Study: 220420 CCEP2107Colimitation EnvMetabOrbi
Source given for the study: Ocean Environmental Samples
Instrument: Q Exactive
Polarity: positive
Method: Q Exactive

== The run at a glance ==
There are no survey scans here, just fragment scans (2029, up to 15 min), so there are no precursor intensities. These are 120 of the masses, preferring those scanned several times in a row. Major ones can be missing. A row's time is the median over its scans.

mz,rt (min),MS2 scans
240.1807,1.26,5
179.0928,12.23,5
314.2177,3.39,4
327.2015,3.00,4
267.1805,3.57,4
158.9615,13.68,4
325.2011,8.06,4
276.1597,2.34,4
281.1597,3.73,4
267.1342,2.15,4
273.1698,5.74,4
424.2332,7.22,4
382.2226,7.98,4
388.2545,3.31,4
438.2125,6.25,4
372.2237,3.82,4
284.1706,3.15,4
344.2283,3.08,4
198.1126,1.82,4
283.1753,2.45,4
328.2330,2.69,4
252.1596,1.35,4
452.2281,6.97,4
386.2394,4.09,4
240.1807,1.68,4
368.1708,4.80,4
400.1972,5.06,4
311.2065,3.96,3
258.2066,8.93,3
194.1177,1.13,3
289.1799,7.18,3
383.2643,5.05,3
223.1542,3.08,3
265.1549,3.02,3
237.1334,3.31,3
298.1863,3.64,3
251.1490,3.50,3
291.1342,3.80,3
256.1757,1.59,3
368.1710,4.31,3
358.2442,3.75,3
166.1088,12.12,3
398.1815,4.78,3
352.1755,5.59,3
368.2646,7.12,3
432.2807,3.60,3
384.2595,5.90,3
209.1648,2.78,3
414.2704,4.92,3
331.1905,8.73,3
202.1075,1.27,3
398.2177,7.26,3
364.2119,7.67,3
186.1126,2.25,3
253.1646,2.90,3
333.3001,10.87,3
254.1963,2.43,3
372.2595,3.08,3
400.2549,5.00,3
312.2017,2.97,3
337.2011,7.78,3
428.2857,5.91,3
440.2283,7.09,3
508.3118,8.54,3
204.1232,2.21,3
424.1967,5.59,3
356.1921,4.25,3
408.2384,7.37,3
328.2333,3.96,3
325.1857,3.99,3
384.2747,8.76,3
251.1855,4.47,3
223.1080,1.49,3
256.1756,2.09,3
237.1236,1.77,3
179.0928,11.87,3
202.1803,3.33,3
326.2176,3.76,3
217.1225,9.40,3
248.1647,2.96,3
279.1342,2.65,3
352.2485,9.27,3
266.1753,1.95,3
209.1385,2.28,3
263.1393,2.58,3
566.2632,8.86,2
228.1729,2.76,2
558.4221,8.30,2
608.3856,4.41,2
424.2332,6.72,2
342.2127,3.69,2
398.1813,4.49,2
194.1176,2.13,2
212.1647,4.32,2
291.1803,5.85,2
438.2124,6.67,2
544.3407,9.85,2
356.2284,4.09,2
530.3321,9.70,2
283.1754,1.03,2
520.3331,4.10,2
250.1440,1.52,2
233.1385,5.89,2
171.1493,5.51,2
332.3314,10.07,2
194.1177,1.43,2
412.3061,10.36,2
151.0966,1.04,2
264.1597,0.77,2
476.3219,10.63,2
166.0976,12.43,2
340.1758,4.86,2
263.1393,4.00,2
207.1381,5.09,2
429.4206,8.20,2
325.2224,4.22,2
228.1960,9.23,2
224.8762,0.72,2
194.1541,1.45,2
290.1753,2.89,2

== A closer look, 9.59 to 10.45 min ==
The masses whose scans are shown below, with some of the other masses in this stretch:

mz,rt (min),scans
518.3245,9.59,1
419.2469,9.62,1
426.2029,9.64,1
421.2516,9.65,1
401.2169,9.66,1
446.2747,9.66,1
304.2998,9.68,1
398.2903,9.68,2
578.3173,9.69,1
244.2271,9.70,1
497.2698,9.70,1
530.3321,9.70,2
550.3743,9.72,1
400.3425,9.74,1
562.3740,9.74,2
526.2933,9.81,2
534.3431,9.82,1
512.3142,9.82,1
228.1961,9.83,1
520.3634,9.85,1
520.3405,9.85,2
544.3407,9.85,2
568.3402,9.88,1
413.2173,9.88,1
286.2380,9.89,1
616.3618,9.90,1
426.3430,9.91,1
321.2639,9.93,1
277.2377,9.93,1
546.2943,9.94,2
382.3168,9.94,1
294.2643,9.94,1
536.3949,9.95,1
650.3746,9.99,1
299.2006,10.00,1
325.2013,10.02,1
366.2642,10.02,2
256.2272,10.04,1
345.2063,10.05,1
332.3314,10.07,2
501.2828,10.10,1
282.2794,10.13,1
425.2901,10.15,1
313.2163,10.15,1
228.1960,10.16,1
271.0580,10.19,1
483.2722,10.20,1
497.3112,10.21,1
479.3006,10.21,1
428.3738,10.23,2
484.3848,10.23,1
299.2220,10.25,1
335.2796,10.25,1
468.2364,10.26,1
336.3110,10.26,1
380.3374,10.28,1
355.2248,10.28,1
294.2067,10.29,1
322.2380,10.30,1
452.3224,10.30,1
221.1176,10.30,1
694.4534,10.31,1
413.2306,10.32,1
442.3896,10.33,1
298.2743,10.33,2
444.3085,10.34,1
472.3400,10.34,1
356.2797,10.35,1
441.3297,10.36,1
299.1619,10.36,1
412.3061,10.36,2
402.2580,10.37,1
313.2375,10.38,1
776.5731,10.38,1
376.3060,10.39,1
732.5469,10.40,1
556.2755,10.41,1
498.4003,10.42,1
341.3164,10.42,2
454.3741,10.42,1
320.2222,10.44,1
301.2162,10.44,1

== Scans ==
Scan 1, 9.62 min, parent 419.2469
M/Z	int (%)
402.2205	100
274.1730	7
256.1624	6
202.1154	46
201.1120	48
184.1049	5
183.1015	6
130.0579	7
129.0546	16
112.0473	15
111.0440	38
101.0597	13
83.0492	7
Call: Tentative composition C20H36NO8+. The selected precursor is its M+1 isotope peak.

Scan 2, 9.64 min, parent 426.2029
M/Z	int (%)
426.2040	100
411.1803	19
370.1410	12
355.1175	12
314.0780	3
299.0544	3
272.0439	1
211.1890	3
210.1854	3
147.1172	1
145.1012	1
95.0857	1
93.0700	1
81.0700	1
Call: Precursor loses C4H8 to 370.1410. Ranked ion formulas (unconfirmed): C23H28N3O5+, score 0.86. The first would be C23H27N3O5 as [M+H]+. If C23H28N3O5+: assigned ions: 370.1410 C19H20N3O5+, 314.0780 C15H12N3O5+, 147.1172 C11H15+, 145.1012 C11H13+, 95.0857 C7H11+, 93.0700 C7H9+, 81.0700 C6H9+.

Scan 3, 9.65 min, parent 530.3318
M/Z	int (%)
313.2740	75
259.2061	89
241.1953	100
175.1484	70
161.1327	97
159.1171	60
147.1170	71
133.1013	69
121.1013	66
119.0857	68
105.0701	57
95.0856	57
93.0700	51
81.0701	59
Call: Fragments with one fitting formula: 161.1327 C12H17+, 159.1171 C12H15+, 147.1170 C11H15+, 133.1013 C10H13+, 121.1013 C9H13+, 119.0857 C9H11+, 105.0701 C8H9+, 95.0856 C7H11+, 93.0700 C7H9+, 81.0701 C6H9+. Ranked ion formulas (unconfirmed): C27H48NO9+, score 0.39.

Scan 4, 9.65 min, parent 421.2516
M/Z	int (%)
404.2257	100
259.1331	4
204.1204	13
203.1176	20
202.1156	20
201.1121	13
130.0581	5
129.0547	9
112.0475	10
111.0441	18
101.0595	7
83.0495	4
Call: Reads as magnesium adduct ion (MgC18H39NO8+).

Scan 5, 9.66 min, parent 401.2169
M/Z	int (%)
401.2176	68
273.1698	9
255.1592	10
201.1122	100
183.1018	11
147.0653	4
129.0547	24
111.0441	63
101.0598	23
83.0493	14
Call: The ion is C20H33O8+. Likely class: Carboxylic acids and derivatives.
Peak formulas, by exact mass:
  83.0493 C5H7O+
  101.0598 C5H9O2+
  111.0441 C6H7O2+
  129.0547 C6H9O3+
  147.0653 C6H11O4+
  183.1018 C10H15O3+
  201.1122 C10H17O4+
  255.1592 C14H23O4+
  273.1698 C14H25O5+
  401.2176 precursor

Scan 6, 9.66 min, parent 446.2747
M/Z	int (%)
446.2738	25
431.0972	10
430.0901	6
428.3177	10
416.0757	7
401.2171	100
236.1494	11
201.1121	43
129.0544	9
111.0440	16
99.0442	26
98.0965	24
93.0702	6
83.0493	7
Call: Tentative composition C22H40NO8+. A better scan would help confirm this.
Peak formulas, by exact mass:
  83.0493 C5H7O+
  93.0702 C7H9+
  99.0442 C5H7O2+
  111.0440 C6H7O2+
  129.0544 C6H9O3+
  201.1121 C10H17O4+
  236.1494 C10H22NO5+
  401.2171 C20H33O8+ loss of C2H7N
  446.2738 precursor

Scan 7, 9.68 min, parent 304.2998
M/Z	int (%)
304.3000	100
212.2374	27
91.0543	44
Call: [M]+ of C21H38N: Benzododecinium, CCCCCCCCCCCC[N+](C)(C)Cc1ccccc1, or an isomer much like it.
Peak formulas, by exact mass:
  91.0543 C7H7+
  212.2374 C14H30N+ loss of C7H8
  304.3000 precursor

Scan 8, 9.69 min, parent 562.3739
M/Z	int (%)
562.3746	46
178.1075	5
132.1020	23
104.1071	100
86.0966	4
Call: [M+H]+ of C32H51NO7; a weak lead is LDGCC 22:6, CCC=CCC=CCC=CCC=CCC=CCC=CCCC(=O)OCC(O)COC(OCC[N+](C)(C)C)C(=O)[O-] or something close to it.
Peak formulas, by exact mass:
  86.0966 C5H12N+
  104.1071 C5H14NO+
  132.1020 C6H14NO2+
  178.1075 C7H16NO4+
  562.3746 precursor

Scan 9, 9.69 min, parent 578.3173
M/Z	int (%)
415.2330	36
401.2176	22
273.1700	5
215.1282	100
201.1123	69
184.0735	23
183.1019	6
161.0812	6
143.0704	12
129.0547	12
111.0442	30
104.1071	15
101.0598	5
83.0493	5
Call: Ion C27H48NO12+, likely [M+NH4]+ of C27H44O12; structure open. Likely class: Carboxylic acids and derivatives.
Structure candidates for C27H44O12 [M+NH4]+, most likely first:
  COC(=O)CCCCC(=O)OCCCCOC(=O)CCCCC(=O)OCCCCOC(=O)CCCCC(=O)O (in silico): 0.15
  something else: 0.85
Peak formulas, by exact mass:
  83.0493 C5H7O+
  101.0598 C5H9O2+
  111.0442 C6H7O2+
  129.0547 C6H9O3+
  143.0704 C7H11O3+
  161.0812 C7H13O4+
  183.1019 C10H15O3+
  201.1123 C10H17O4+
  215.1282 C11H19O4+
  273.1700 C14H25O5+
  401.2176 C20H33O8+
  415.2330 C21H35O8+

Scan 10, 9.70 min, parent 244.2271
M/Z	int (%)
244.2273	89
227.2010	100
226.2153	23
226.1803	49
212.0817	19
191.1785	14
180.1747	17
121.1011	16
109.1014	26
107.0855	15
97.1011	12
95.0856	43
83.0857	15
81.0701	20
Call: [M+H]+ of C14H29NO2; a weak lead is N-lauroylethanolamine, CCCCCCCCCCCC(=O)NCCO or something close to it. Likely class: Organonitrogen compounds.
Peak formulas, by exact mass:
  81.0701 C6H9+
  83.0857 C6H11+
  95.0856 C7H11+
  97.1011 C7H13+
  107.0855 C8H11+
  109.1014 C8H13+
  121.1011 C9H13+
  180.1747 C12H22N+
  227.2010 C14H27O2+ loss of NH3
  244.2273 precursor

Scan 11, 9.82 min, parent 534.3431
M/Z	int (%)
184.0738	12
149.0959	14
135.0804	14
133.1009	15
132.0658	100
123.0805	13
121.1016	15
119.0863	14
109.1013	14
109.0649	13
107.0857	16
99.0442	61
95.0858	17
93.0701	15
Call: The ion is C30H48NO7+.
Peak formulas, by exact mass:
  93.0701 C7H9+
  95.0858 C7H11+
  99.0442 C5H7O2+
  107.0857 C8H11+
  109.0649 C7H9O+
  109.1013 C8H13+
  119.0863 C9H11+
  121.1016 C9H13+
  123.0805 C8H11O+
  132.0658 C5H10NO3+
  133.1009 C10H13+
  135.0804 C9H11O+
  149.0959 C10H13O+

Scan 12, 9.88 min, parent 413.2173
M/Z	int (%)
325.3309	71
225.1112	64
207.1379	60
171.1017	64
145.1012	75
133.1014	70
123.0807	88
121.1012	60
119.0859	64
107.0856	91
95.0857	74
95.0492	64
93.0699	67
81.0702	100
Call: Tentative composition C21H33O8+. A better scan would help confirm this.
Peak formulas, by exact mass:
  81.0702 C6H9+
  93.0699 C7H9+
  95.0492 C6H7O+
  95.0857 C7H11+
  107.0856 C8H11+
  119.0859 C9H11+
  121.1012 C9H13+
  123.0807 C8H11O+
  133.1014 C10H13+
  145.1012 C11H13+
  171.1017 C9H15O3+
  207.1379 C13H19O2+

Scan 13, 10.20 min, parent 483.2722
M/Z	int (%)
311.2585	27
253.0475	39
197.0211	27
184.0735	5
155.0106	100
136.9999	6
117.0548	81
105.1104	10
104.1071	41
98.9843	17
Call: Likely the lipid LPG 16:1 (C22H43O9P, [M+H]+).
Peak formulas, by exact mass:
  98.9843 H4O4P+
  117.0548 C5H9O3+
  136.9999 C3H6O4P+
  155.0106 C3H8O5P+
  197.0211 C5H10O6P+
  253.0475 C8H14O7P+
  311.2585 C19H35O3+

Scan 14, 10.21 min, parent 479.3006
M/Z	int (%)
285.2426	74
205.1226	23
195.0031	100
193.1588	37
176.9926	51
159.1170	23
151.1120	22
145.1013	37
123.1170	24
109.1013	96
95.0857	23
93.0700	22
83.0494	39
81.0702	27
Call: The ion is C27H43O7+.
Peak formulas, by exact mass:
  81.0702 C6H9+
  83.0494 C5H7O+
  93.0700 C7H9+
  95.0857 C7H11+
  109.1013 C8H13+
  123.1170 C9H15+
  145.1013 C11H13+
  151.1120 C10H15O+
  159.1170 C12H15+
  193.1588 C13H21O+
  205.1226 C13H17O2+
  285.2426 C17H33O3+

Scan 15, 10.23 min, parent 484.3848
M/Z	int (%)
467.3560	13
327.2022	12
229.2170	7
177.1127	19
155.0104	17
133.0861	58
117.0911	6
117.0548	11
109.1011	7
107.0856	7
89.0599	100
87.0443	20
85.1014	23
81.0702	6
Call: Ion C24H54NO8+, likely [M+NH4]+ of C24H50O8; structure open.
Structure candidates for C24H50O8 [M+NH4]+, most likely first:
  CCCCCCCCCCOCCOCCOCCOCCOCCOCCOCCO: 0.50
  something else: 0.50
Peak formulas, by exact mass:
  81.0702 C6H9+
  85.1014 C6H13+
  87.0443 C4H7O2+
  89.0599 C4H9O2+
  107.0856 C8H11+
  109.1011 C8H13+
  117.0548 C5H9O3+
  117.0911 C6H13O2+
  133.0861 C6H13O3+
  177.1127 C8H17O4+
  229.2170 C14H29O2+
  327.2022 C14H31O8+

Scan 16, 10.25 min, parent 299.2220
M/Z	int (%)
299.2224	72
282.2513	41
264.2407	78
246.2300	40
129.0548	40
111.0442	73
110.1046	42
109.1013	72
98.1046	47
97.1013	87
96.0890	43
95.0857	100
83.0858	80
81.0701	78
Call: Ion C17H31O4+, likely [M+H]+ of C17H30O4; structure open.
Peak formulas, by exact mass:
  81.0701 C6H9+
  83.0858 C6H11+
  95.0857 C7H11+
  97.1013 C7H13+
  109.1013 C8H13+
  111.0442 C6H7O2+
  129.0548 C6H9O3+
  299.2224 precursor

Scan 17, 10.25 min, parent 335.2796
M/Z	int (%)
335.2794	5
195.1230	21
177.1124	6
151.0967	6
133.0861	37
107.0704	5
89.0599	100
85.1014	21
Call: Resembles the [M+H]+ spectrum of Tetraethyleneglycol monobutyl ether (CCCCOCCOCCOCCOCCO, m/z 251.1853); the precursor differs by +C6H12. Likely C18H38O5, observed as [M+H]+. The link is tentative.
Peak formulas, by exact mass:
  107.0704 C4H11O3+
  151.0967 C6H15O4+
  195.1230 C8H19O5+
  335.2794 precursor

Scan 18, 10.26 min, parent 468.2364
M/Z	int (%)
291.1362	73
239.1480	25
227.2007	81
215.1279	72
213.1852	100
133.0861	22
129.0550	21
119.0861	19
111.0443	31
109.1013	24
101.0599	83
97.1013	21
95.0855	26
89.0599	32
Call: Ranked ion formulas (unconfirmed): C20H39NO9P+, score 0.62. If C20H39NO9P+: fragment formulas: 291.1362 C13H24O5P+, 227.2007 C14H27O2+, 215.1279 C11H19O4+, 213.1852 C13H25O2+, 133.0861 C6H13O3+, 129.0550 C6H9O3+, 119.0861 C9H11+, 111.0443 C6H7O2+, 109.1013 C8H13+, 101.0599 C5H9O2+, 97.1013 C7H13+, 95.0855 C7H11+, 89.0599 C4H9O2+.

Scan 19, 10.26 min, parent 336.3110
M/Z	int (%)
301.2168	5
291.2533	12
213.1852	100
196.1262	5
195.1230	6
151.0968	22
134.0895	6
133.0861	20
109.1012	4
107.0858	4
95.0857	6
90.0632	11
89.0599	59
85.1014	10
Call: The ion is C18H42NO4+.
Peak formulas, by exact mass:
  85.1014 C6H13+
  95.0857 C7H11+
  107.0858 C8H11+
  109.1012 C8H13+
  151.0968 C6H15O4+
  291.2533 C16H35O4+ loss of C2H7N

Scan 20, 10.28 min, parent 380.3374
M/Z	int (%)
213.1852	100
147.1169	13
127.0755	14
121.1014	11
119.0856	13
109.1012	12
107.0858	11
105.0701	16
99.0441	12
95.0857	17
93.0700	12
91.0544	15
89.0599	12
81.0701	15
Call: The ion is C20H46NO5+.
Peak formulas, by exact mass:
  81.0701 C6H9+
  91.0544 C7H7+
  93.0700 C7H9+
  95.0857 C7H11+
  99.0441 C5H7O2+
  105.0701 C8H9+
  107.0858 C8H11+
  109.1012 C8H13+
  119.0856 C9H11+
  121.1014 C9H13+
  127.0755 C7H11O2+
  147.1169 C11H15+

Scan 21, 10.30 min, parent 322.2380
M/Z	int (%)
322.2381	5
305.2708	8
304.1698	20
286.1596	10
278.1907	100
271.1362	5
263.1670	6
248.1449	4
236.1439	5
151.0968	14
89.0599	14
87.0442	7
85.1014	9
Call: Ion C19H32NO3+, likely [M+NH4]+ of C19H28O3; structure open. Much of the strong signal is not assigned to this ion.

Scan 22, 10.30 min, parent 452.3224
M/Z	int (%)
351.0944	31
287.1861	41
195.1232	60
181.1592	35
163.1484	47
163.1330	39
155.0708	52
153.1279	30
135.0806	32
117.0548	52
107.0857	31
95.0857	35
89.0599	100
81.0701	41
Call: Likely Bis[2-(2-butoxyethoxy)ethyl] hexandioate, CCCCOCCOCCOC(=O)CCCCC(=O)OCCOCCOCCCC or a close isomer (C22H42O8, [M+NH4]+). A better scan would help confirm this.
Structure candidates for C22H42O8 [M+NH4]+, most likely first:
  Bis[2-(2-butoxyethoxy)ethyl] hexandioate, CCCCOCCOCCOC(=O)CCCCC(=O)OCCOCCOCCCC: 0.13
  something else: 0.87
Peak formulas, by exact mass:
  81.0701 C6H9+
  89.0599 C4H9O2+
  95.0857 C7H11+
  107.0857 C8H11+
  117.0548 C5H9O3+
  135.0806 C9H11O+
  153.1279 C10H17O+
  155.0708 C8H11O3+
  163.1330 C8H19O3+
  163.1484 C12H19+
  181.1592 C12H21O+
  195.1232 C8H19O5+

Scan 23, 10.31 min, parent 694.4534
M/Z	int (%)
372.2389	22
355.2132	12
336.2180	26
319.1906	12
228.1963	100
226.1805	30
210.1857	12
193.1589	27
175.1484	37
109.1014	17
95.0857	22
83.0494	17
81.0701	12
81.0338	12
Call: Tentative composition C38H64NO10+.
Peak formulas, by exact mass:
  81.0338 C5H5O+
  81.0701 C6H9+
  83.0494 C5H7O+
  95.0857 C7H11+
  109.1014 C8H13+
  175.1484 C13H19+
  193.1589 C13H21O+
  210.1857 C13H24NO+
  226.1805 C13H24NO2+
  228.1963 C13H26NO2+
  319.1906 C19H27O4+
  336.2180 C19H30NO4+
  372.2389 C19H34NO6+

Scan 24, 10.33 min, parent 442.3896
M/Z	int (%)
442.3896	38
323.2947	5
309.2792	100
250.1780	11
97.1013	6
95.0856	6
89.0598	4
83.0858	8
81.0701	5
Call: The ion is C26H52NO4+.
Peak formulas, by exact mass:
  81.0701 C6H9+
  83.0858 C6H11+
  95.0856 C7H11+
  97.1013 C7H13+
  309.2792 C20H37O2+
  323.2947 C21H39O2+
  442.3896 precursor

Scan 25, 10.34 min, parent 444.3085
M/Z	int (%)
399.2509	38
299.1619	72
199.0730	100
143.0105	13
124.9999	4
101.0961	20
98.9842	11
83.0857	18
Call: Ion C20H47NO7P+, likely [M+NH4]+ of C20H43O7P; structure open.
Structure candidates for C20H43O7P [M+NH4]+, most likely first:
  CCCCCCOCCOP(=O)(OCCOCCCC)OCCOCCCC (in silico): 0.10
  something else: 0.90
Peak formulas, by exact mass:
  83.0857 C6H11+
  98.9842 H4O4P+
  101.0961 C6H13O+
  124.9999 C2H6O4P+
  143.0105 C2H8O5P+
  199.0730 C6H16O5P+
  299.1619 C12H28O6P+
  399.2509 C18H40O7P+ loss of C2H7N

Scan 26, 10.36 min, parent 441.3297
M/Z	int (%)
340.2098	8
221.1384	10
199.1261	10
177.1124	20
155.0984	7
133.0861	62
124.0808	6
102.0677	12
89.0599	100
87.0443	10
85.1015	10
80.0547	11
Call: Fragments with one fitting formula: 133.0861 C6H13O3+, 89.0599 C4H9O2+, 87.0443 C4H7O2+, 85.1015 C6H13+.

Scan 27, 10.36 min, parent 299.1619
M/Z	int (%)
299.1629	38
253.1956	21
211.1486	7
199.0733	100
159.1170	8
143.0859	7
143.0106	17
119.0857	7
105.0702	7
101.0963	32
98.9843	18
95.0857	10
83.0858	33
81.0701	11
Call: Likely Bis(2-butoxyethyl) hydrogen phosphate, CCCCOCCOP(=O)(O)OCCOCCCC or a close isomer (C12H27O6P, [M+H]+).
Structure candidates for C12H27O6P [M+H]+, most likely first:
  Bis(2-butoxyethyl) hydrogen phosphate, CCCCOCCOP(=O)(O)OCCOCCCC: 0.31
  something else: 0.69
Peak formulas, by exact mass:
  81.0701 C6H9+
  83.0858 C6H11+
  95.0857 C7H11+
  98.9843 H4O4P+
  101.0963 C6H13O+
  105.0702 C8H9+
  119.0857 C9H11+
  143.0106 C2H8O5P+
  143.0859 C11H11+
  159.1170 C12H15+
  199.0733 C6H16O5P+
  299.1629 precursor

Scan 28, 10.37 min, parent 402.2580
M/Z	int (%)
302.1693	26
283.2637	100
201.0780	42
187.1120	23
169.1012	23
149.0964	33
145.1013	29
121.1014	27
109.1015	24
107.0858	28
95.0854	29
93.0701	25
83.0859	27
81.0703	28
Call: Fragments with one fitting formula: 169.1012 C13H13+, 149.0964 C10H13O+, 145.1013 C11H13+, 121.1014 C9H13+, 109.1015 C8H13+, 107.0858 C8H11+, 95.0854 C7H11+, 93.0701 C7H9+, 83.0859 C6H11+, 81.0703 C6H9+.

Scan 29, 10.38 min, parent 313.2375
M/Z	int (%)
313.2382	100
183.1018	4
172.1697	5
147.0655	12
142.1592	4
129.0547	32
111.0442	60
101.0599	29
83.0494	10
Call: The ion is C18H33O4+.
Peak formulas, by exact mass:
  83.0494 C5H7O+
  101.0599 C5H9O2+
  111.0442 C6H7O2+
  129.0547 C6H9O3+
  147.0655 C6H11O4+
  183.1018 C10H15O3+
  313.2382 precursor

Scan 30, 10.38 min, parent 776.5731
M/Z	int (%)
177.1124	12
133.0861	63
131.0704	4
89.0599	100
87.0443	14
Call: Tentative composition C38H82NO14+. Likely class: Organooxygen compounds.
Structure candidates for C38H78O14 [M+NH4]+, most likely first:
  CCCCCCCCCCCCOCCOCCOCCOCCOCCOCCOCCOCCOCCOCCOCCOCCOCCO: 0.42
  something else: 0.58
Peak formulas, by exact mass:
  87.0443 C4H7O2+
  89.0599 C4H9O2+
  131.0704 C6H11O3+
  133.0861 C6H13O3+
  177.1124 C8H17O4+

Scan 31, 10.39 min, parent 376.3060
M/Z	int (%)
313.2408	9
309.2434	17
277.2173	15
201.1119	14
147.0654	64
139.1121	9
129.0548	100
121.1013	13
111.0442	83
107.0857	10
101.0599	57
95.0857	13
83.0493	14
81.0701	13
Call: [M+NH4]+ of C20H38O5; a weak lead is 6-O-(2-methoxyethyl) 1-O-undecyl hexanedioate, CCCCCCCCCCCOC(=O)CCCCC(=O)OCCOC or something close to it. Likely class: Fatty Acyls.
Peak formulas, by exact mass:
  81.0701 C6H9+
  83.0493 C5H7O+
  95.0857 C7H11+
  101.0599 C5H9O2+
  107.0857 C8H11+
  111.0442 C6H7O2+
  121.1013 C9H13+
  129.0548 C6H9O3+
  139.1121 C9H15O+
  147.0654 C6H11O4+
  201.1119 C10H17O4+
  277.2173 C18H29O2+
  309.2434 C19H33O3+

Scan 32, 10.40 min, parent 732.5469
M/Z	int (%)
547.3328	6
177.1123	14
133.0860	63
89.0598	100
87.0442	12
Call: [M+NH4]+ of C36H74O13; a weak lead is CCCCCCCCCCCCOCCOCCOCCOCCOCCOCCOCCOCCOCCOCCOCCOCCO or something close to it.
Peak formulas, by exact mass:
  87.0442 C4H7O2+
  89.0598 C4H9O2+
  133.0860 C6H13O3+
  177.1123 C8H17O4+
  547.3328 C24H51O13+

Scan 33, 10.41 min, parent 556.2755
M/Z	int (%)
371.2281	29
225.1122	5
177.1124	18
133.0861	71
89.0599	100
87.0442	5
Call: Ion C27H42NO11+, likely [M+NH4]+ of C27H38O11; structure open. A better scan would help confirm this.
Structure candidates for C27H38O11 [M+NH4]+, most likely first:
  C=CC(=O)OCC(CC)(COCCC(=O)OCC(CC)(COC(=O)C=C)COC(=O)C=C)COC(=O)C=C: 0.15
  something else: 0.85
Peak formulas, by exact mass:
  87.0442 C4H7O2+
  89.0599 C4H9O2+
  133.0861 C6H13O3+
  177.1124 C8H17O4+
  225.1122 C12H17O4+
  371.2281 C16H35O9+

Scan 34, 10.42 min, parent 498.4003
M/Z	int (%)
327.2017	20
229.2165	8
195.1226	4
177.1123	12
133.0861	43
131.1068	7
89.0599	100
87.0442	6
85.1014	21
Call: [M+NH4]+ of C25H52O8; a weak lead is CCCCCCCCCCCOCCOCCOCCOCCOCCOCCOCCO or something close to it.
Peak formulas, by exact mass:
  85.1014 C6H13+
  87.0442 C4H7O2+
  89.0599 C4H9O2+
  131.1068 C7H15O2+
  133.0861 C6H13O3+
  177.1123 C8H17O4+
  195.1226 C8H19O5+
  229.2165 C14H29O2+
  327.2017 C14H31O8+

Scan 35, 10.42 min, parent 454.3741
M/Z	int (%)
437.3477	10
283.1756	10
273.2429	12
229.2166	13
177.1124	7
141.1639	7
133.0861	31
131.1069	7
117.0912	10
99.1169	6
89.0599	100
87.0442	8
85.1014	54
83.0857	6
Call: [M+NH4]+ of C23H48O7; a weak lead is CCCCCCCCCCCOCCOCCOCCOCCOCCOCCO or something close to it. Likely class: Organooxygen compounds.
Peak formulas, by exact mass:
  83.0857 C6H11+
  85.1014 C6H13+
  87.0442 C4H7O2+
  89.0599 C4H9O2+
  99.1169 C7H15+
  117.0912 C6H13O2+
  131.1069 C7H15O2+
  133.0861 C6H13O3+
  141.1639 C10H21+
  177.1124 C8H17O4+
  229.2166 C14H29O2+
  283.1756 C12H27O7+
  437.3477 C23H49O7+ loss of NH3

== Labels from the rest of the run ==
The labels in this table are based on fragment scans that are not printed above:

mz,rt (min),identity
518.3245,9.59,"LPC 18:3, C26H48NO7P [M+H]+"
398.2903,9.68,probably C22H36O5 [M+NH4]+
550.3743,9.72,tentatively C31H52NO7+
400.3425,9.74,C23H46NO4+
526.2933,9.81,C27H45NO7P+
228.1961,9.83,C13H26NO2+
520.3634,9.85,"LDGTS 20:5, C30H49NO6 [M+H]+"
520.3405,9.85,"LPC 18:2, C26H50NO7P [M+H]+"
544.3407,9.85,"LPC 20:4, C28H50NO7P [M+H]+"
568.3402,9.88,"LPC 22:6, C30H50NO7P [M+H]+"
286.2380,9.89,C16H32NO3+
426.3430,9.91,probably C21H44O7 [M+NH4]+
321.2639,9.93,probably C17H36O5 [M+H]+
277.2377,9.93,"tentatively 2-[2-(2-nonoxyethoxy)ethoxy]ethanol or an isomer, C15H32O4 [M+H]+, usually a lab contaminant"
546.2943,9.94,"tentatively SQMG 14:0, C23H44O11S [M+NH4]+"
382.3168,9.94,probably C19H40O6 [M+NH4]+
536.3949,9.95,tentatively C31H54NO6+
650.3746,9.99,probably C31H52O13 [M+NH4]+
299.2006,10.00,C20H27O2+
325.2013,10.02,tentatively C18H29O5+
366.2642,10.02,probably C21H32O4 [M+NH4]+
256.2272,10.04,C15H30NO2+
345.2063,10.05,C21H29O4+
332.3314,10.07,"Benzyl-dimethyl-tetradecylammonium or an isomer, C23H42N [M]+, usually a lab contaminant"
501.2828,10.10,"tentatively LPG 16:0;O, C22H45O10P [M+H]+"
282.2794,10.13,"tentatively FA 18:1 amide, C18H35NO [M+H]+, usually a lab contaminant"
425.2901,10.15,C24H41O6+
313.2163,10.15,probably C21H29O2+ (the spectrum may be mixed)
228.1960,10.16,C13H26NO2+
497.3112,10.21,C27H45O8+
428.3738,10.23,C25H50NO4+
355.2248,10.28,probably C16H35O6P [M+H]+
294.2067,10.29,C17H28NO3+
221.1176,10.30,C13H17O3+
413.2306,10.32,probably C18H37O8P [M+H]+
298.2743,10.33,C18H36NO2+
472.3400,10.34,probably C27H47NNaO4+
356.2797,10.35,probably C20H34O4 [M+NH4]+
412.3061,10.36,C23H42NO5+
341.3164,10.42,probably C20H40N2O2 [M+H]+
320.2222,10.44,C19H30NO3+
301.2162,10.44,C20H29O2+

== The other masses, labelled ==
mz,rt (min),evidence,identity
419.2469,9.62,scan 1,perhaps an isotope peak of C20H36NO8+
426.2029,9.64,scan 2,no label
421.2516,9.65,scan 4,probably a magnesium adduct ion
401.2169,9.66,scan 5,C20H33O8+
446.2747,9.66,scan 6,tentatively C22H40NO8+
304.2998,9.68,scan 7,"Benzododecinium or an isomer, C21H38N [M]+, usually a lab contaminant"
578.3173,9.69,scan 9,probably C27H44O12 [M+NH4]+
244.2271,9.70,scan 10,"tentatively N-lauroylethanolamine or an isomer, C14H29NO2 [M+H]+"
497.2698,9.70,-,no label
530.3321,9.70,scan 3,no label
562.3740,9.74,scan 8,"tentatively LDGCC 22:6 or an isomer, C32H51NO7 [M+H]+"
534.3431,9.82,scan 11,C30H48NO7+
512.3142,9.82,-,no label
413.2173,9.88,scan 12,tentatively C21H33O8+
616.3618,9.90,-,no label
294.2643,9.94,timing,"probably [M+NH4]+ of the molecule that gives 277.2377 (tentatively 2-[2-(2-nonoxyethoxy)ethoxy]ethanol or an isomer), usually a lab contaminant"
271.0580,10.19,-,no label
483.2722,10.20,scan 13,"likely LPG 16:1, C22H43O9P [M+H]+"
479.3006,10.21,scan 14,C27H43O7+
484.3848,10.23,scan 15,probably C24H50O8 [M+NH4]+
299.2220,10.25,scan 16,probably C17H30O4 [M+H]+
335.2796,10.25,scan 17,probably C18H38O5 [M+H]+
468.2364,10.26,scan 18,no label
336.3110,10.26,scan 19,C18H42NO4+
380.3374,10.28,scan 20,C20H46NO5+
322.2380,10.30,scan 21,probably C19H28O3 [M+NH4]+ (the spectrum may be mixed)
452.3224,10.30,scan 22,"likely Bis[2-(2-butoxyethoxy)ethyl] hexandioate or an isomer, C22H42O8 [M+NH4]+, usually a lab contaminant"
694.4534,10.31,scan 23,tentatively C38H64NO10+
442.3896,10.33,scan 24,C26H52NO4+
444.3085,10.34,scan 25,probably C20H43O7P [M+NH4]+
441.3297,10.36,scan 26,no label
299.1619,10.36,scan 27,"likely Bis(2-butoxyethyl) hydrogen phosphate or an isomer, C12H27O6P [M+H]+, usually a lab contaminant"
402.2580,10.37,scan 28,no label
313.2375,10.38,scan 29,C18H33O4+
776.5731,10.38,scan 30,tentatively C38H82NO14+
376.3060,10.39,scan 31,"tentatively 6-O-(2-methoxyethyl) 1-O-undecyl hexanedioate or an isomer, C20H38O5 [M+NH4]+"
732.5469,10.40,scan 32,"tentatively CCCCCCCCCCCCOCCOCCOCCOCCOCCOCCOCCOCCOCCOCCOCCOCCO or an isomer, C36H74O13 [M+NH4]+, usually a lab contaminant"
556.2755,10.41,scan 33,probably C27H38O11 [M+NH4]+
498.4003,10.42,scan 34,"tentatively CCCCCCCCCCCOCCOCCOCCOCCOCCOCCOCCO or an isomer, C25H52O8 [M+NH4]+, usually a lab contaminant"
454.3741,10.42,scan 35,"tentatively CCCCCCCCCCCOCCOCCOCCOCCOCCOCCO or an isomer, C23H48O7 [M+NH4]+, usually a lab contaminant"

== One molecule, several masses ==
- At 9.93 min, 2 masses probably come from one molecule, tentatively 2-[2-(2-nonoxyethoxy)ethoxy]ethanol or an isomer (C15H32O4), usually a lab contaminant: 277.2377 [M+H]+ and 294.2643 [M+NH4]+.